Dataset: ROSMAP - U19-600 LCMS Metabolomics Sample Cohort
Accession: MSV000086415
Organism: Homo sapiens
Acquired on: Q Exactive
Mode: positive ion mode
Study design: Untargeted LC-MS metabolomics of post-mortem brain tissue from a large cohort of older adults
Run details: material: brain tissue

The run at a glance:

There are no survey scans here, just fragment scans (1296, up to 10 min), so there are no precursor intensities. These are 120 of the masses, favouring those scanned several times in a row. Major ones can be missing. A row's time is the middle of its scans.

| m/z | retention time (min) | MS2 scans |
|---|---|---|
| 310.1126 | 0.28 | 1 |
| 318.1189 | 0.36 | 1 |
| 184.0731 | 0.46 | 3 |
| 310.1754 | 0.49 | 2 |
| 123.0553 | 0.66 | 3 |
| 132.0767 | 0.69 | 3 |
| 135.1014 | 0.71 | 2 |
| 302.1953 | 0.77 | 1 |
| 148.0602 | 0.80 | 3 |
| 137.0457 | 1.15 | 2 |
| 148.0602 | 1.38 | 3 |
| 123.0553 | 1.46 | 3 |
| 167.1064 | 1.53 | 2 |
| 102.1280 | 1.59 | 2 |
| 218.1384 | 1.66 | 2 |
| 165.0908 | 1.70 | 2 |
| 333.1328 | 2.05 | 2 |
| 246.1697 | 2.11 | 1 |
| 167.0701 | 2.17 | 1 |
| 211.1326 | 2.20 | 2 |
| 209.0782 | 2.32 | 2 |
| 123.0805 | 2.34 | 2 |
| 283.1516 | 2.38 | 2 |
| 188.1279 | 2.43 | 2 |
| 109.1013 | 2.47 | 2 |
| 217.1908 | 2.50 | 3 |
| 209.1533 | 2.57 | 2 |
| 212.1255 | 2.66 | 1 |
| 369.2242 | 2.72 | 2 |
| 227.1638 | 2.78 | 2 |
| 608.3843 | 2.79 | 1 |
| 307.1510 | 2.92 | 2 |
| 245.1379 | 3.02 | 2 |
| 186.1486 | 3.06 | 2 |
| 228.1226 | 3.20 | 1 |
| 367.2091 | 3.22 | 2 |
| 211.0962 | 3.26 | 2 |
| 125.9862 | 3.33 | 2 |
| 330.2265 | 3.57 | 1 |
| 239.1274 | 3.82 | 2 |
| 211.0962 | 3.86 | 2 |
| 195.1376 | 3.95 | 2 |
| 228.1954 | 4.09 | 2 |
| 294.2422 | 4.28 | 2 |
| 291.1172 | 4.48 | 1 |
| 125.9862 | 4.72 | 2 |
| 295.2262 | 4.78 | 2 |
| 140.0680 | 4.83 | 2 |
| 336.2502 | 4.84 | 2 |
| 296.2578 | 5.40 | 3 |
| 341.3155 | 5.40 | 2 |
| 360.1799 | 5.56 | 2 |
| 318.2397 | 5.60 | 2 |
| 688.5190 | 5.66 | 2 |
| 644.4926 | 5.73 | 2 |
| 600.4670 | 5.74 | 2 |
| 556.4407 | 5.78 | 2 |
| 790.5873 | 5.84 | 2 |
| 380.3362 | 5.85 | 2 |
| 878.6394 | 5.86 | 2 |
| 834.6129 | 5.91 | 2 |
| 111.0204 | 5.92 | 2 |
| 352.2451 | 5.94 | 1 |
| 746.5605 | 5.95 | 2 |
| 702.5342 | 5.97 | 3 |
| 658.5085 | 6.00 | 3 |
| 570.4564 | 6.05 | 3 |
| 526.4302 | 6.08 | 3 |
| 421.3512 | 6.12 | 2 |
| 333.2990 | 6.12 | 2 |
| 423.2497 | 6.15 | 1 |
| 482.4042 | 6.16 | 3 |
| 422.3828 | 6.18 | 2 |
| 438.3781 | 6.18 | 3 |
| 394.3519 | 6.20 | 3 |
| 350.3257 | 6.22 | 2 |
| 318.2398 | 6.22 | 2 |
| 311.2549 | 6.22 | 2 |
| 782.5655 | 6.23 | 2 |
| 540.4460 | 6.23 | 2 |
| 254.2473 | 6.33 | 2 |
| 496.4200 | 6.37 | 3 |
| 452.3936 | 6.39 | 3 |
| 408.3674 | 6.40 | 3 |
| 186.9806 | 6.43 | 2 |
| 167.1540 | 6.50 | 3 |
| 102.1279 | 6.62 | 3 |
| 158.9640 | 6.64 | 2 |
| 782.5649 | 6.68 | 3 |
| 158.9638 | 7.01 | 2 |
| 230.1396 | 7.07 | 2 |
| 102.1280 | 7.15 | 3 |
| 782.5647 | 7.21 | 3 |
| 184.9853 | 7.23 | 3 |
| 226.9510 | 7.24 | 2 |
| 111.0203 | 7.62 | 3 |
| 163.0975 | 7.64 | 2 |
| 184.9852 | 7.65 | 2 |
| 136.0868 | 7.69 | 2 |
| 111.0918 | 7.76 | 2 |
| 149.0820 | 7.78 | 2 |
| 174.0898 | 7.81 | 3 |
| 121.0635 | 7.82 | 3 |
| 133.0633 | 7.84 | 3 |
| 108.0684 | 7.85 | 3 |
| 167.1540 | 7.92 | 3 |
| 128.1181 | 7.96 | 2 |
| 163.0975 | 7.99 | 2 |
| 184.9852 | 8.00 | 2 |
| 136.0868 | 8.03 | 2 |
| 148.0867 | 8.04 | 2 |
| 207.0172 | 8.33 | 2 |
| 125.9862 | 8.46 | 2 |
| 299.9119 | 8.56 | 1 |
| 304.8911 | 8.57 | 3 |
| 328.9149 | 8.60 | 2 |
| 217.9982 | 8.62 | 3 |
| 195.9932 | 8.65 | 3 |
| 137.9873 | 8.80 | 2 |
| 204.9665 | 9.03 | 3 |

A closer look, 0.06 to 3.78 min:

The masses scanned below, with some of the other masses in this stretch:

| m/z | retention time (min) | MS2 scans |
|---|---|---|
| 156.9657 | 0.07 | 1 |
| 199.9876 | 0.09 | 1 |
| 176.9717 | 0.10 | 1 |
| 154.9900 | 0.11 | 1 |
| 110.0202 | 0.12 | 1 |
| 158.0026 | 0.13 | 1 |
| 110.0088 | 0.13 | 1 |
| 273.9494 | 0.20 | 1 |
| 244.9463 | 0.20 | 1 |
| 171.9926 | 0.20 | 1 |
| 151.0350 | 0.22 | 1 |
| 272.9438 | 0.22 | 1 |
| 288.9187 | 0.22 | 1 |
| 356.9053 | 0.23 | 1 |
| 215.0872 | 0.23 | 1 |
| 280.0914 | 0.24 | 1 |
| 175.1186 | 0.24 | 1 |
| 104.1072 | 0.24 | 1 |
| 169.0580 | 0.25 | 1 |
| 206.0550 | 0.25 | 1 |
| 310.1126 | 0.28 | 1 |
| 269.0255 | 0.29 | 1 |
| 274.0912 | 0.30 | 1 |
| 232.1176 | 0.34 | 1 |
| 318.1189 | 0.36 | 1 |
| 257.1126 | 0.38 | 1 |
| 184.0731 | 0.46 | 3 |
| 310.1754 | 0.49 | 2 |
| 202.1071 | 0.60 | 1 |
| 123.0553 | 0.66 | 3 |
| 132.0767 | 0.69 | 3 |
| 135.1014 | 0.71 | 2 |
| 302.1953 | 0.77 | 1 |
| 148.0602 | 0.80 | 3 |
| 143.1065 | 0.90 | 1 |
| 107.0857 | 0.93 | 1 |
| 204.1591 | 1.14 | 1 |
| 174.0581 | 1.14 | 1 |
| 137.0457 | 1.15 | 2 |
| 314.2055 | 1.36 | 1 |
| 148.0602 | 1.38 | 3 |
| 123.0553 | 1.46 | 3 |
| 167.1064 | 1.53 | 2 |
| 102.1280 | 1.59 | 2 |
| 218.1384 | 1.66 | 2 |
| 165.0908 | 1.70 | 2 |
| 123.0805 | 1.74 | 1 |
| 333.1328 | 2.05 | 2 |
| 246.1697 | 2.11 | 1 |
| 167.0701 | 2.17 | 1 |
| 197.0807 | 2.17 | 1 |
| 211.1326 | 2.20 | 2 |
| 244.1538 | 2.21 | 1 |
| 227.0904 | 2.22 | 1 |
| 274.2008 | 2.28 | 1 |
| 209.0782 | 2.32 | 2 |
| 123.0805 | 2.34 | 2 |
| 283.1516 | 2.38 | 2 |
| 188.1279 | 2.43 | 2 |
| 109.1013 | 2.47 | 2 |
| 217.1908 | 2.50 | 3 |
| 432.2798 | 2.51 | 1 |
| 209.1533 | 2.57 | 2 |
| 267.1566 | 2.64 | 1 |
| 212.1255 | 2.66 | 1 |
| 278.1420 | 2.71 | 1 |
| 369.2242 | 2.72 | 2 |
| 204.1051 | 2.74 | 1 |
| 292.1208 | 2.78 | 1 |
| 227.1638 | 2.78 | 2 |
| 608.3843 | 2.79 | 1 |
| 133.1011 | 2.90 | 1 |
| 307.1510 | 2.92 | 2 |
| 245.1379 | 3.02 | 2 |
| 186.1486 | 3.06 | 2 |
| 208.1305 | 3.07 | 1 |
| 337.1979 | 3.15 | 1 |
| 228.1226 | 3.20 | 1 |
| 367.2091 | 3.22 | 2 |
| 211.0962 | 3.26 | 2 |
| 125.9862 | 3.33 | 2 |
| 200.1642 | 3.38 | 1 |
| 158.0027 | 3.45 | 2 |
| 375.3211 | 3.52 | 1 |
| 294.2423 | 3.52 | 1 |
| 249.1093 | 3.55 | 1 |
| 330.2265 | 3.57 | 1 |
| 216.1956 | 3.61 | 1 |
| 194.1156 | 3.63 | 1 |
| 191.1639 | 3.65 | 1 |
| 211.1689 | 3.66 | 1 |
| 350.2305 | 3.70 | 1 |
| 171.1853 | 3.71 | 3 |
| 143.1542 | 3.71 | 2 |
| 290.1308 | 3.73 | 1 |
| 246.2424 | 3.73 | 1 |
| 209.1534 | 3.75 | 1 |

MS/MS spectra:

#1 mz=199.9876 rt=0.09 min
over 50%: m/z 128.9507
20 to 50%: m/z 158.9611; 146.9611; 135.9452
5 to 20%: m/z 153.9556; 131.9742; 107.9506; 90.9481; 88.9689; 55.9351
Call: Reads as inorganic or metal-containing ion. Confidence 0.80.

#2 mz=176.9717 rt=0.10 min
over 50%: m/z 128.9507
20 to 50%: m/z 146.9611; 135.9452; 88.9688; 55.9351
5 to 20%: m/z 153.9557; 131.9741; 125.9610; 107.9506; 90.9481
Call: Reads as inorganic or metal-containing ion. Confidence 0.80.

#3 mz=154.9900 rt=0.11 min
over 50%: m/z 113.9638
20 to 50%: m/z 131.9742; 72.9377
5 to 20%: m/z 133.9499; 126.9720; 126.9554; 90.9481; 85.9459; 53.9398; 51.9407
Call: Reads as inorganic or metal-containing ion. Confidence 0.80.

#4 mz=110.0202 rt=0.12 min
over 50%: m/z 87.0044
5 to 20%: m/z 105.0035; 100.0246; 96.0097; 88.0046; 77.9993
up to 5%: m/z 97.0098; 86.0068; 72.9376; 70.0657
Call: Reads as inorganic or metal-containing ion. Confidence 0.91.

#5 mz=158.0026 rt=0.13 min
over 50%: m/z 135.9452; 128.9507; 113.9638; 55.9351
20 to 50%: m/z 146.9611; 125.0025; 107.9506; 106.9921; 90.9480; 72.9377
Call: Reads as inorganic or metal-containing ion. Confidence 0.80.

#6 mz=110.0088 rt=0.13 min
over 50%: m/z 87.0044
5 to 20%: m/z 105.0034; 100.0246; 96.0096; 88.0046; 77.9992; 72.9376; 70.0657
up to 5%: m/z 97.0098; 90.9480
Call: Likely magnesium adduct ion: MgC3H4NO2+. Confidence 0.94.

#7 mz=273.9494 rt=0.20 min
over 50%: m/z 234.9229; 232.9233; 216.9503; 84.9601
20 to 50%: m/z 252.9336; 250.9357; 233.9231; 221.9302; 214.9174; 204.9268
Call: Reads as inorganic or metal-containing ion. Confidence 0.80.

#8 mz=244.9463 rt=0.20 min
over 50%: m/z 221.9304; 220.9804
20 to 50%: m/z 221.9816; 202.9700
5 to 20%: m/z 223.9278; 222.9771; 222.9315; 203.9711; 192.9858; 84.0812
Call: Reads as inorganic or metal-containing ion. Confidence 0.80.

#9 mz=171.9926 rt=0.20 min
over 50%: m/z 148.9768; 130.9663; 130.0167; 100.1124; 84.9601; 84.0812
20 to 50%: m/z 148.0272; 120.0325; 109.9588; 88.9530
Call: Likely iron adduct ion: FeC4H8N2O2+. A better scan would help confirm this. Confidence 0.93.

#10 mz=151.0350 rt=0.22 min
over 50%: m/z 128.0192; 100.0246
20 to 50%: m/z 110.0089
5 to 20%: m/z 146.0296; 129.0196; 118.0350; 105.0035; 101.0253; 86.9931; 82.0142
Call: Likely magnesium adduct ion: MgC5H7N2O2+. Confidence 0.79.

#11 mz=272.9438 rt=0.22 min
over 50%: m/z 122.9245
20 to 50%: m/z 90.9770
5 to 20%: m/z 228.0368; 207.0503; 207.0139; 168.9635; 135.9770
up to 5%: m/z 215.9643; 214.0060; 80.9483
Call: Reads as inorganic or metal-containing ion. Confidence 0.80.

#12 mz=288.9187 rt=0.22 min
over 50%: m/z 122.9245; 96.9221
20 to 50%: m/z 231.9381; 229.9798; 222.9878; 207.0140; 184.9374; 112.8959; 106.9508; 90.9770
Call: Reads as inorganic or metal-containing ion. Confidence 0.80.

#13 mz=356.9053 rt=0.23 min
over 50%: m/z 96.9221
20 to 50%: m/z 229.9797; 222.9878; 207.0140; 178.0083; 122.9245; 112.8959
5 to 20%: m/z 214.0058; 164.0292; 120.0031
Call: Reads as inorganic or metal-containing ion. Confidence 0.80.

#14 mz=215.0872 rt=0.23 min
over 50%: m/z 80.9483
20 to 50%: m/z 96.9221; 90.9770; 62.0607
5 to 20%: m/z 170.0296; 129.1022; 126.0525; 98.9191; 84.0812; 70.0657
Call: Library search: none. Formula: undetermined. Neutral losses: C2H7N to 170.0296. Fragments with one fitting formula: 84.0812 C5H10N+.

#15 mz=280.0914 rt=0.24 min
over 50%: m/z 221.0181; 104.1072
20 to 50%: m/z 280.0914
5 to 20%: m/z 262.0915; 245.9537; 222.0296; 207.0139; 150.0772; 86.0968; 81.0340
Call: Tentatively Glycero-3-phosphocholine, C[N+](C)(C)CCOP(=O)([O-])OCC(O)CO (C8H20NO6P, [M+Na]+). Confidence 0.56. Class: Glycerophospholipids.
Annotated peaks:
81.0340: C5H5O+
86.0968: C5H12N+
104.1072: C5H14NO+
221.0181: C5H11NaO6P+ (C3H9N lost)
280.0914: precursor
Structure candidates for C8H20NO6P [M+Na]+, most likely first:
56% Glycero-3-phosphocholine, C[N+](C)(C)CCOP(=O)([O-])OCC(O)CO
5% beta-glycerylphosphocholine, C[N+](C)(C)CCOP(=O)([O-])OC(CO)CO
39% not listed

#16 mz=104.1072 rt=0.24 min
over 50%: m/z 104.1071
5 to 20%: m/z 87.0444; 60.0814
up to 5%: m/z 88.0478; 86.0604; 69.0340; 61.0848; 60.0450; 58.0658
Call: [M]+ of C5H14NO: Choline, C[N+](C)(C)CCO.

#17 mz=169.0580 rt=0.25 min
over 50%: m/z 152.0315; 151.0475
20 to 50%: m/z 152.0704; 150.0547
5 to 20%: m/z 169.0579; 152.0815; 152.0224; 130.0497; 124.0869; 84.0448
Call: Tentatively Glutamine, NC(=O)CCC(N)C(=O)O (C5H10N2O3, [M+Na]+). Confidence 0.58.
Annotated peaks:
84.0448: C4H6NO+ (CH4NNaO2 lost)
130.0497: C5H8NO3+ (H2NNa lost)
151.0475: C5H8N2NaO2+ (H2O lost)
152.0315: C5H7NNaO3+ (NH3 lost)
169.0579: precursor
Structure candidates for C5H10N2O3 [M+Na]+, most likely first:
58% Glutamine, NC(=O)CCC(N)C(=O)O
42% not listed

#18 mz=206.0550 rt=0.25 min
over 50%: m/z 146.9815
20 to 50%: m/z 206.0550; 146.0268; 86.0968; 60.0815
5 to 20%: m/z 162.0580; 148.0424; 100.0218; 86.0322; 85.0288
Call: Likely formula C5H14NO4P ([M+Na]+, ion C5H14NNaO4P+). A better scan would help confirm this. Confidence 0.71.
Annotated peaks:
60.0815: C3H10N+
86.0968: C5H12N+
146.9815: C2H5NaO4P+ (C3H9N lost)
206.0550: precursor
Structure candidates for C5H14NO4P [M+Na]+, most likely first:
20% Phosphocholine, C[N+](C)(C)CCOP(=O)([O-])O
80% not listed

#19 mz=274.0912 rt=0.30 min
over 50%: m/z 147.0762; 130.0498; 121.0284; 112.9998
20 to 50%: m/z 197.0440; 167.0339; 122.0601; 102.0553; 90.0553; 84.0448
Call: Tentative composition C11H16NO7+. Confidence 0.89.
Annotated peaks:
84.0448: C4H6NO+
90.0553: C3H8NO2+
102.0553: C4H8NO2+
121.0284: C7H5O2+
122.0601: C7H8NO+
130.0498: C5H8NO3+
167.0339: C8H7O4+
197.0440: C9H9O5+ (C2H7NO2 lost)

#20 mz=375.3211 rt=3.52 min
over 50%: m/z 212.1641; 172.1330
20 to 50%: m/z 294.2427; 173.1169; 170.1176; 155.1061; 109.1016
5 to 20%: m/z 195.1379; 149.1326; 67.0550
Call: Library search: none. Candidate ion formulas, none certain: C20H43N2O4+ 0.34. Fragments with one fitting formula: 173.1169 C9H17O3+, 172.1330 C9H18NO2+, 170.1176 C9H16NO2+, 149.1326 C11H17+, 109.1016 C8H13+.

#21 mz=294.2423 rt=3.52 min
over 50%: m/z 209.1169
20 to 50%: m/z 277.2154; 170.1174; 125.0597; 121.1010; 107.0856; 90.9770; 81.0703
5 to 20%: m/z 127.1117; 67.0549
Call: Composition C18H32NO2+; not identified further. Confidence 0.97.
Annotated peaks:
67.0549: C5H7+
81.0703: C6H9+
107.0856: C8H11+
121.1010: C9H13+
125.0597: C7H9O2+
127.1117: C8H15O+
170.1174: C9H16NO2+
277.2154: C18H29O2+ (NH3 lost)

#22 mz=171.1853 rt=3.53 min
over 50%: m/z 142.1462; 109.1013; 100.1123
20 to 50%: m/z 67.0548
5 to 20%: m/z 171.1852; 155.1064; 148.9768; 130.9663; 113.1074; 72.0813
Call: Likely formula C10H22N2 ([M+H]+, ion C10H23N2+). Confidence 0.84.
Annotated peaks:
67.0548: C5H7+
72.0813: C4H10N+ (C6H13N lost)
100.1123: C6H14N+ (C4H9N lost)
113.1074: C6H13N2+ (C4H10 lost)
171.1852: precursor

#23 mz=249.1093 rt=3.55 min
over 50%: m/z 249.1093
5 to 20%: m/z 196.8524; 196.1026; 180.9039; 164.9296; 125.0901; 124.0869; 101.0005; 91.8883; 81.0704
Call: Tentative composition C12H18NaO4+. A better scan would help confirm this.

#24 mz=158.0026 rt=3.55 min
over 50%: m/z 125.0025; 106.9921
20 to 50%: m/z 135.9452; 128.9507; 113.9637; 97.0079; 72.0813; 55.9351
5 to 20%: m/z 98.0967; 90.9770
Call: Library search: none. Formula: undetermined.

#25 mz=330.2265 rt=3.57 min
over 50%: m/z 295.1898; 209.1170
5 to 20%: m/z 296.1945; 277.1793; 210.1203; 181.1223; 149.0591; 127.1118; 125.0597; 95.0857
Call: Likely formula C17H28O5 ([M+NH4]+, ion C17H32NO5+). Much of the strong signal is not assigned to this ion.

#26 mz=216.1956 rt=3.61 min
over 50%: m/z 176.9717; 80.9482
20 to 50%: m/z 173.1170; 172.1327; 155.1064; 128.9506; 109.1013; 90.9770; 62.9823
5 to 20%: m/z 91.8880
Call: Composition C12H26NO2+; not identified further. Much of the strong signal is not assigned to this ion.

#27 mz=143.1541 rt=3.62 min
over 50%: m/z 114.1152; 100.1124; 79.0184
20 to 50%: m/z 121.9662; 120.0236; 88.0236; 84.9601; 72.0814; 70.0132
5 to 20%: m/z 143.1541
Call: Likely formula C8H18N2 ([M+H]+, ion C8H19N2+). Much of the strong signal is not assigned to this ion.

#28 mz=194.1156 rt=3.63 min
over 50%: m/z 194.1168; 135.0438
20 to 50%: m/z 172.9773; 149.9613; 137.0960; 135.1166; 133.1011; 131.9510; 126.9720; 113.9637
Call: Reads as inorganic or metal-containing ion. A better scan would help confirm this. Confidence 0.77.

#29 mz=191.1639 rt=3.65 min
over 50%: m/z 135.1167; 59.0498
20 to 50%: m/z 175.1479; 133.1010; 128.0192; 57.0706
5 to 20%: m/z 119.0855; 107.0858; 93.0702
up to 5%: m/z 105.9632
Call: Likely formula C10H22O3 ([M+H]+, ion C10H23O3+).

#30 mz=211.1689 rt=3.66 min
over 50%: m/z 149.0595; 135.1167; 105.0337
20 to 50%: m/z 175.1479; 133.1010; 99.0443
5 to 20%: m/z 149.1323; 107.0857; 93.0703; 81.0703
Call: Likely formula C13H22O2 ([M+H]+, ion C13H23O2+). Confidence 0.97.
Annotated peaks:
81.0703: C6H9+
93.0703: C7H9+
99.0443: C5H7O2+
107.0857: C8H11+
133.1010: C10H13+
135.1167: C10H15+ (C3H8O2 lost)
149.1323: C11H17+ (C2H6O2 lost)
175.1479: C13H19+ (2 H2O lost)

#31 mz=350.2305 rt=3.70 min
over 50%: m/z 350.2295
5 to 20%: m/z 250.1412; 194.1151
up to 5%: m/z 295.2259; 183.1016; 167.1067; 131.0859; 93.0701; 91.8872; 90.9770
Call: Tentative composition C18H33NNaO4+. A better scan would help confirm this. Confidence 0.82.
Annotated peaks:
93.0701: C7H9+
131.0859: C10H11+
167.1067: C10H15O2+
183.1016: C10H15O3+
194.1151: C9H17NNaO2+
250.1412: C12H21NNaO3+
350.2295: precursor

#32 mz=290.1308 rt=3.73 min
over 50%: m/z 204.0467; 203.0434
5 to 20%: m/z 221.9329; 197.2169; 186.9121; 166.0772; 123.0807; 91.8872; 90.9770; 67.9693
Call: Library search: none. Formula: undetermined. Fragments with one fitting formula: 123.0807 C8H11O+.

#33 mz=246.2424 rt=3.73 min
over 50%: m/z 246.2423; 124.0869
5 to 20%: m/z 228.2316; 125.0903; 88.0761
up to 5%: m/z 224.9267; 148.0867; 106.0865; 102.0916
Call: Composition C14H32NO2+; not identified further.

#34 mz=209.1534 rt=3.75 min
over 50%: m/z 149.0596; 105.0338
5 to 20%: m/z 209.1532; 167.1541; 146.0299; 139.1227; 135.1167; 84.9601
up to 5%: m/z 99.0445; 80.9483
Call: Tentative composition C13H21O2+. Much of the strong signal is not assigned to this ion.

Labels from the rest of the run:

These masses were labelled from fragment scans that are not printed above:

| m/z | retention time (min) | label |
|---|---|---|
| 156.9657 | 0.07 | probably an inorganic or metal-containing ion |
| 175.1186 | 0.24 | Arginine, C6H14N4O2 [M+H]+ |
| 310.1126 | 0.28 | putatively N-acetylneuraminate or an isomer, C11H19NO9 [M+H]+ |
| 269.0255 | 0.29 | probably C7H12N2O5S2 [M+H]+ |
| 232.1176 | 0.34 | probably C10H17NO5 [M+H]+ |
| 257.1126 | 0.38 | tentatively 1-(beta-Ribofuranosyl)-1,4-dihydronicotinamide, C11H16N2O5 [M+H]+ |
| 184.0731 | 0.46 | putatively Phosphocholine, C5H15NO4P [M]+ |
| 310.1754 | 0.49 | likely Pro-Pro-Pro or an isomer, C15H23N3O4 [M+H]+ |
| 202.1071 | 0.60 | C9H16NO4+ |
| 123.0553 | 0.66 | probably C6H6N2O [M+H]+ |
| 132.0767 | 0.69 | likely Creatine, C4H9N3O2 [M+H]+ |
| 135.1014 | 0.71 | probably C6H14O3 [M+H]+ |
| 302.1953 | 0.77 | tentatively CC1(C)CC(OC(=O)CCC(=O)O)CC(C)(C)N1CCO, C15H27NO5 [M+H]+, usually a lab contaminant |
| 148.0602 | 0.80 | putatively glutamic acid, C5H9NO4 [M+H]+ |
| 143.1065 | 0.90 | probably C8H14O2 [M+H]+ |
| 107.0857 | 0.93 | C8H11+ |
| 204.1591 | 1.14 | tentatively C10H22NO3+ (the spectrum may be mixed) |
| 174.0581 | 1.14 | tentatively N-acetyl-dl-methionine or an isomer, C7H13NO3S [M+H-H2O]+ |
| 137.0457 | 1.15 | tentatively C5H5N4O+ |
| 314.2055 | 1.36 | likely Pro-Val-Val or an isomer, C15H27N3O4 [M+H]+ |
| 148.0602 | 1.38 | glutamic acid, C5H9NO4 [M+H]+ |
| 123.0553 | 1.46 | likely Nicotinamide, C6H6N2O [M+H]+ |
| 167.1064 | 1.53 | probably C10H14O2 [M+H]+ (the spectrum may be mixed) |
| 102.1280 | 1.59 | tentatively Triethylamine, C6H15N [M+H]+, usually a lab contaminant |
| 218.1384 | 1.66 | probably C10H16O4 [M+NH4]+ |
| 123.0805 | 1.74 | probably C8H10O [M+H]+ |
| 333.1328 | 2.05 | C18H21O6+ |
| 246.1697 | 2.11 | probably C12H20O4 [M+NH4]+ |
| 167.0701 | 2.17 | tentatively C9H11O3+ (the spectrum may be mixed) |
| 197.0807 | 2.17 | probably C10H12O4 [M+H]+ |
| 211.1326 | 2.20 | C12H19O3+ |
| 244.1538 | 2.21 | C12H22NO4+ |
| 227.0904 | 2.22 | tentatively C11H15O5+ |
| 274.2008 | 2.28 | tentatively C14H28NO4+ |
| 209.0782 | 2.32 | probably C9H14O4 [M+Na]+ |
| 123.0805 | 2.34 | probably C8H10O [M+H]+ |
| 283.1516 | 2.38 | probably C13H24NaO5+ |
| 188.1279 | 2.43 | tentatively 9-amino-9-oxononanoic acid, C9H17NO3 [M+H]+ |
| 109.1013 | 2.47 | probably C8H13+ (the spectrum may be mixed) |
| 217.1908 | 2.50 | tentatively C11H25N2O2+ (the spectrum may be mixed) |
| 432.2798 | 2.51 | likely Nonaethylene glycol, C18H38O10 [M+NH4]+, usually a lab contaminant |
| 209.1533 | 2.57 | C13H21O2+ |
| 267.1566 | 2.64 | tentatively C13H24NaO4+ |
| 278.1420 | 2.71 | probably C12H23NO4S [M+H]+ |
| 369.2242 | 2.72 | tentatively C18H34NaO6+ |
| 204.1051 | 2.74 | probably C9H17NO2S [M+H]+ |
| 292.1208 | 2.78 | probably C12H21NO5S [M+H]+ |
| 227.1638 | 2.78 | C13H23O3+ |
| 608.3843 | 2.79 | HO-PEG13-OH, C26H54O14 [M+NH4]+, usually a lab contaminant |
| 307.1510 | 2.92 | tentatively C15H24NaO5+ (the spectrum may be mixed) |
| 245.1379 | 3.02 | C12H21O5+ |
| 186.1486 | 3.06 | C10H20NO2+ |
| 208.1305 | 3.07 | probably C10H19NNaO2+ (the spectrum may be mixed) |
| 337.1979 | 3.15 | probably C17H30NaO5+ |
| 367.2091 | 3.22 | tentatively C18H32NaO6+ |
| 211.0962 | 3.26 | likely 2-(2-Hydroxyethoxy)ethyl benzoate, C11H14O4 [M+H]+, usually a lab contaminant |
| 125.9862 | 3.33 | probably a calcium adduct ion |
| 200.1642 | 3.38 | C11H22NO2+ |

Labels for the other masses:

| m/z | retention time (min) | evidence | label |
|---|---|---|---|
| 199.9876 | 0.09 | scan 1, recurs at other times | probably an inorganic or metal-containing ion (perhaps background, or a peak's tail) |
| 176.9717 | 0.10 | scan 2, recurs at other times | probably an inorganic or metal-containing ion (perhaps background, or a peak's tail) |
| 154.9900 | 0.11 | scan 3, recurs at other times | probably an inorganic or metal-containing ion (perhaps background, or a peak's tail) |
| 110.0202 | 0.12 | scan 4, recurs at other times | probably an inorganic or metal-containing ion (perhaps background, or a peak's tail) |
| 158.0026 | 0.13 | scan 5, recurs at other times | probably an inorganic or metal-containing ion (perhaps background, or a peak's tail) |
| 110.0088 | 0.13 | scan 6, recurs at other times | probably a magnesium adduct ion (perhaps background, or a peak's tail) |
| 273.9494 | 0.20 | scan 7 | probably an inorganic or metal-containing ion |
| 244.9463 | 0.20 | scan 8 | probably an inorganic or metal-containing ion |
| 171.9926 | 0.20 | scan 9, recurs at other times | probably an iron adduct ion (perhaps background, or a peak's tail) |
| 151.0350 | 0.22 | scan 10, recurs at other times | probably a magnesium adduct ion (perhaps background, or a peak's tail) |
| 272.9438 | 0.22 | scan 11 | probably an inorganic or metal-containing ion |
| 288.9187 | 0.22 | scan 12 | probably an inorganic or metal-containing ion |
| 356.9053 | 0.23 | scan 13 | probably an inorganic or metal-containing ion |
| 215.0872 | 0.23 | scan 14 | not assigned |
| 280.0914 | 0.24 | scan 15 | tentatively Glycero-3-phosphocholine, C8H20NO6P [M+Na]+ |
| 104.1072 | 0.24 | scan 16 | likely Choline, C5H14NO [M]+ |
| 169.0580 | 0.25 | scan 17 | tentatively Glutamine, C5H10N2O3 [M+Na]+ |
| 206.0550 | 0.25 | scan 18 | probably C5H14NO4P [M+Na]+ |
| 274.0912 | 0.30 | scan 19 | tentatively C11H16NO7+ |
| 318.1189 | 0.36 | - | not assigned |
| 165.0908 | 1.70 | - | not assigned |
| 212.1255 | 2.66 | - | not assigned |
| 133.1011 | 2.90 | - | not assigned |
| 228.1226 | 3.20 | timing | probably [M+NH4]+ of the molecule that gives 211.0962 (likely 2-(2-Hydroxyethoxy)ethyl benzoate), usually a lab contaminant |
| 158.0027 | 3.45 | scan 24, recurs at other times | not assigned (perhaps background, or a peak's tail) |
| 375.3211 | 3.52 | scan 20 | not assigned |
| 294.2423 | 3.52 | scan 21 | C18H32NO2+ |
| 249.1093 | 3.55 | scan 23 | tentatively C12H18NaO4+ |
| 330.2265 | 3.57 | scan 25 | probably C17H28O5 [M+NH4]+ (the spectrum may be mixed) |
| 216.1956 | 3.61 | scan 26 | probably C12H26NO2+ (the spectrum may be mixed) |
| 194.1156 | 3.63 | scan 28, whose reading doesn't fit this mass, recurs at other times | not assigned (perhaps background, or a peak's tail) |
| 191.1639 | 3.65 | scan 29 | probably C10H22O3 [M+H]+ |
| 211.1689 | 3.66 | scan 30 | probably C13H22O2 [M+H]+ |
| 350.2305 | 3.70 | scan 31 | tentatively C18H33NNaO4+ |
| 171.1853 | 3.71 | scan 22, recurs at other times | probably C10H22N2 [M+H]+ (perhaps background, or a peak's tail) |
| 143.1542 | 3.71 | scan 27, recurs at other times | probably C8H18N2 [M+H]+ (the spectrum may be mixed) (perhaps background, or a peak's tail) |
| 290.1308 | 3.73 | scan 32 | not assigned |
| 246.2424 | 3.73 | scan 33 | probably C14H32NO2+ |
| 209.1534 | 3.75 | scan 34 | tentatively C13H21O2+ (the spectrum may be mixed) |

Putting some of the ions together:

- At 3.26 min, 2 masses probably come from one molecule, likely 2-(2-Hydroxyethoxy)ethyl benzoate (C11H14O4), usually a lab contaminant: 211.0962 [M+H]+ and 228.1226 [M+NH4]+.